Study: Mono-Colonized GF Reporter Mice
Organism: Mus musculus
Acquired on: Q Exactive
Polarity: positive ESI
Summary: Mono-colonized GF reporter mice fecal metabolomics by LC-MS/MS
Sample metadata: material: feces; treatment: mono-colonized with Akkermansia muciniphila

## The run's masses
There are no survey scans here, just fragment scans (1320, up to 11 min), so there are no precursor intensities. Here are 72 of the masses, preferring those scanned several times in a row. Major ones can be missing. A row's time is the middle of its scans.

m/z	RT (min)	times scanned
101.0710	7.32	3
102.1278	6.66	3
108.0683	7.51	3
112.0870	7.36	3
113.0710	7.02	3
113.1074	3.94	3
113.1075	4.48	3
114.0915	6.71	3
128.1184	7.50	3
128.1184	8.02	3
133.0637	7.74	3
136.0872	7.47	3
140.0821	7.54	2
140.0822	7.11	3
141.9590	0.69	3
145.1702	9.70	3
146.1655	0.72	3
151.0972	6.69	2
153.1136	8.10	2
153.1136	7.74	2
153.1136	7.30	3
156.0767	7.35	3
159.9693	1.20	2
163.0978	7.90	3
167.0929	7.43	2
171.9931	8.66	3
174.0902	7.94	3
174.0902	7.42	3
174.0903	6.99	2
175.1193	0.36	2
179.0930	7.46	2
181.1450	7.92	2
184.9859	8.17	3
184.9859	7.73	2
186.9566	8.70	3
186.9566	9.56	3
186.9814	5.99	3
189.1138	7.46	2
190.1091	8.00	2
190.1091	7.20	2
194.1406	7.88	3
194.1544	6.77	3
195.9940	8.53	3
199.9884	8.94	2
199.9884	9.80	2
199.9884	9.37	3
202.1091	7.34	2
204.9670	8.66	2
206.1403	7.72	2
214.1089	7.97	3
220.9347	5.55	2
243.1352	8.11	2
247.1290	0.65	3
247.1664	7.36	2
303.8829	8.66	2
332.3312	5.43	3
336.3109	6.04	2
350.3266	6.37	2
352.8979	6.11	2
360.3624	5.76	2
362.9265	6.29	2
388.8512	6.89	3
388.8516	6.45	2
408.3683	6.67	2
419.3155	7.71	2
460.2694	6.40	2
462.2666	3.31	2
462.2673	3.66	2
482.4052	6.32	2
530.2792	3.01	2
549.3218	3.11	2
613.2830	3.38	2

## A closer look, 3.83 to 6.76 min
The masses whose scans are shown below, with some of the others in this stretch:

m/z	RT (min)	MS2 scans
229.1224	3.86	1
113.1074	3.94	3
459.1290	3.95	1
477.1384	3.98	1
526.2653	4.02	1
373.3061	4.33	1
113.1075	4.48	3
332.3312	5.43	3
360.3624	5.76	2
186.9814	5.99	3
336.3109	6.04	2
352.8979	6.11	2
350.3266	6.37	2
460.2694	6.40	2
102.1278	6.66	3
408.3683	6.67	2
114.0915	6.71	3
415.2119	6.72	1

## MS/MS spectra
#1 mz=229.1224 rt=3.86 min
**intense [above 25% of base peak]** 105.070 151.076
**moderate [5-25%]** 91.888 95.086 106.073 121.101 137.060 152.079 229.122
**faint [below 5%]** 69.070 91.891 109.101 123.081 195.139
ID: C15H17O2+; most likely C15H16O2 as [M+H]+. No structure assigned. Likely class: Stilbenes.
Chance of each structure for C15H16O2 [M+H]+: COc1cc(O)cc(CCc2ccccc2)c1 9%; Stilbostemin b, Cc1c(O)cc(CCc2ccccc2)cc1O 5%; not listed 86%
Fragment ions: 95.086: C7H11+ (loss of C8H6O2); 105.070: C8H9+ (loss of C7H8O2); 109.101: C8H13+ (loss of C7H4O2); 121.101: C9H13+ (loss of C6H4O2); 123.081: C8H11O+ (loss of C7H6O); 137.060: C8H9O2+ (loss of C7H8); 151.076: C9H11O2+ (loss of C6H6); 229.122: precursor

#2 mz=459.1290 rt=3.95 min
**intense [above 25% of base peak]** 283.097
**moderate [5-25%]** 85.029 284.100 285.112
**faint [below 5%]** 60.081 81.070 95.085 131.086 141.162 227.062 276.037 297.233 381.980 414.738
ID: Ion formula C23H23O10+; adduct and structure open.
Fragment ions: 85.029: C4H5O2+; 283.097: C17H15O4+ (loss of C6H8O6); 285.112: C17H17O4+ (loss of C6H6O6)

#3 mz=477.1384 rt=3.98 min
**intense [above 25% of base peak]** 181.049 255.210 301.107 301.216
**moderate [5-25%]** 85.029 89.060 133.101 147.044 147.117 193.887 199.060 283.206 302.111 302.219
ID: C23H25O11+; most likely C23H24O11 as [M+H]+. No structure assigned. Likely class: Flavonoids.
Fragment ions: 85.029: C4H5O2+; 89.060: C4H9O2+; 133.101: C10H13+; 147.044: C9H7O2+; 147.117: C11H15+; 181.049: C9H9O4+; 199.060: C9H11O5+; 301.107: C17H17O5+ (loss of C6H8O6)

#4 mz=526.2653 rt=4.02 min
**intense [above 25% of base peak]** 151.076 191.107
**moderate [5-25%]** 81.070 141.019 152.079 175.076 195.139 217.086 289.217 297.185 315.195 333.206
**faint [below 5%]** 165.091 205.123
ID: C26H40NO10+; most likely C26H36O10 as [M+NH4]+. No structure assigned. Likely class: Organooxygen compounds.
Fragment ions: 81.070: C6H9+; 141.019: C6H5O4+; 151.076: C9H11O2+; 165.091: C10H13O2+; 175.076: C11H11O2+; 191.107: C12H15O2+; 195.139: C12H19O2+; 205.123: C13H17O2+; 217.086: C13H13O3+; 289.217: C19H29O2+; 297.185: C20H25O2+; 315.195: C20H27O3+; 333.206: C20H29O4+ (loss of C6H11NO6)

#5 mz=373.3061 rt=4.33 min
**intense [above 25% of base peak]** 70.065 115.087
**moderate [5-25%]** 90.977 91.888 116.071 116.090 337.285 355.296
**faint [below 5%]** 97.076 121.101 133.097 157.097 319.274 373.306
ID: C20H41N2O4+; most likely C20H40N2O4 as [M+H]+. No structure assigned. Likely class: Carboxylic acids and derivatives.
Fragment ions: 70.065: C4H8N+; 115.087: C5H11N2O+; 116.071: C5H10NO2+; 337.285: C20H37N2O2+ (loss of 2 H2O); 355.296: C20H39N2O3+ (loss of H2O); 373.306: precursor

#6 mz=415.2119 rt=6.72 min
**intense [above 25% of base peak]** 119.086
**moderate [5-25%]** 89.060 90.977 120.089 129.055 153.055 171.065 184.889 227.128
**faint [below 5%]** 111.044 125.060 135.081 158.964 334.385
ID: Ion formula C24H31O6+; adduct and structure open.
Chance of each structure for C24H30O6 [M+H]+: Austinoneol, C=C1C2(C)CC3=C(C)C4(C=CC(=O)OC4(C)C)CCC3(C)C1(C(=O)OC)C(=O)C2O 14%; not listed 86%
Fragment ions: 119.086: C9H11+; 125.060: C7H9O2+; 129.055: C6H9O3+; 153.055: C8H9O3+; 171.065: C8H11O4+; 227.128: C12H19O4+ (loss of C12H12O2)

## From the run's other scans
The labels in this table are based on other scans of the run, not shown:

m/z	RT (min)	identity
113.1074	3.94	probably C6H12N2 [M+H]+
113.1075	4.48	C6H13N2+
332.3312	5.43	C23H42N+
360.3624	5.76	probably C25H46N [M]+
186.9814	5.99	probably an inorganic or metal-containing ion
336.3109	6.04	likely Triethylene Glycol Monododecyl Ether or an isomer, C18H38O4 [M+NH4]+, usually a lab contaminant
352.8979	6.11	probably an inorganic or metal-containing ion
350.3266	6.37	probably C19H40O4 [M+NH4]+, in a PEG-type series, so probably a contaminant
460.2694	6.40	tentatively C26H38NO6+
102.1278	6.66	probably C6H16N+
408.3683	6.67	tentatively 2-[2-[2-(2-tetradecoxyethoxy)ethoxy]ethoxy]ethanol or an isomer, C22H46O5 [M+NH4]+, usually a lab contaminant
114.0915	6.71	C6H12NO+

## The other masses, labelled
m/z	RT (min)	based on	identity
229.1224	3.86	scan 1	probably C15H16O2 [M+H]+
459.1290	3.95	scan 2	C23H23O10+
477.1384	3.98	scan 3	probably C23H24O11 [M+H]+
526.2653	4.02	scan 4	probably C26H36O10 [M+NH4]+
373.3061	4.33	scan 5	probably C20H40N2O4 [M+H]+
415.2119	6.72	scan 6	C24H31O6+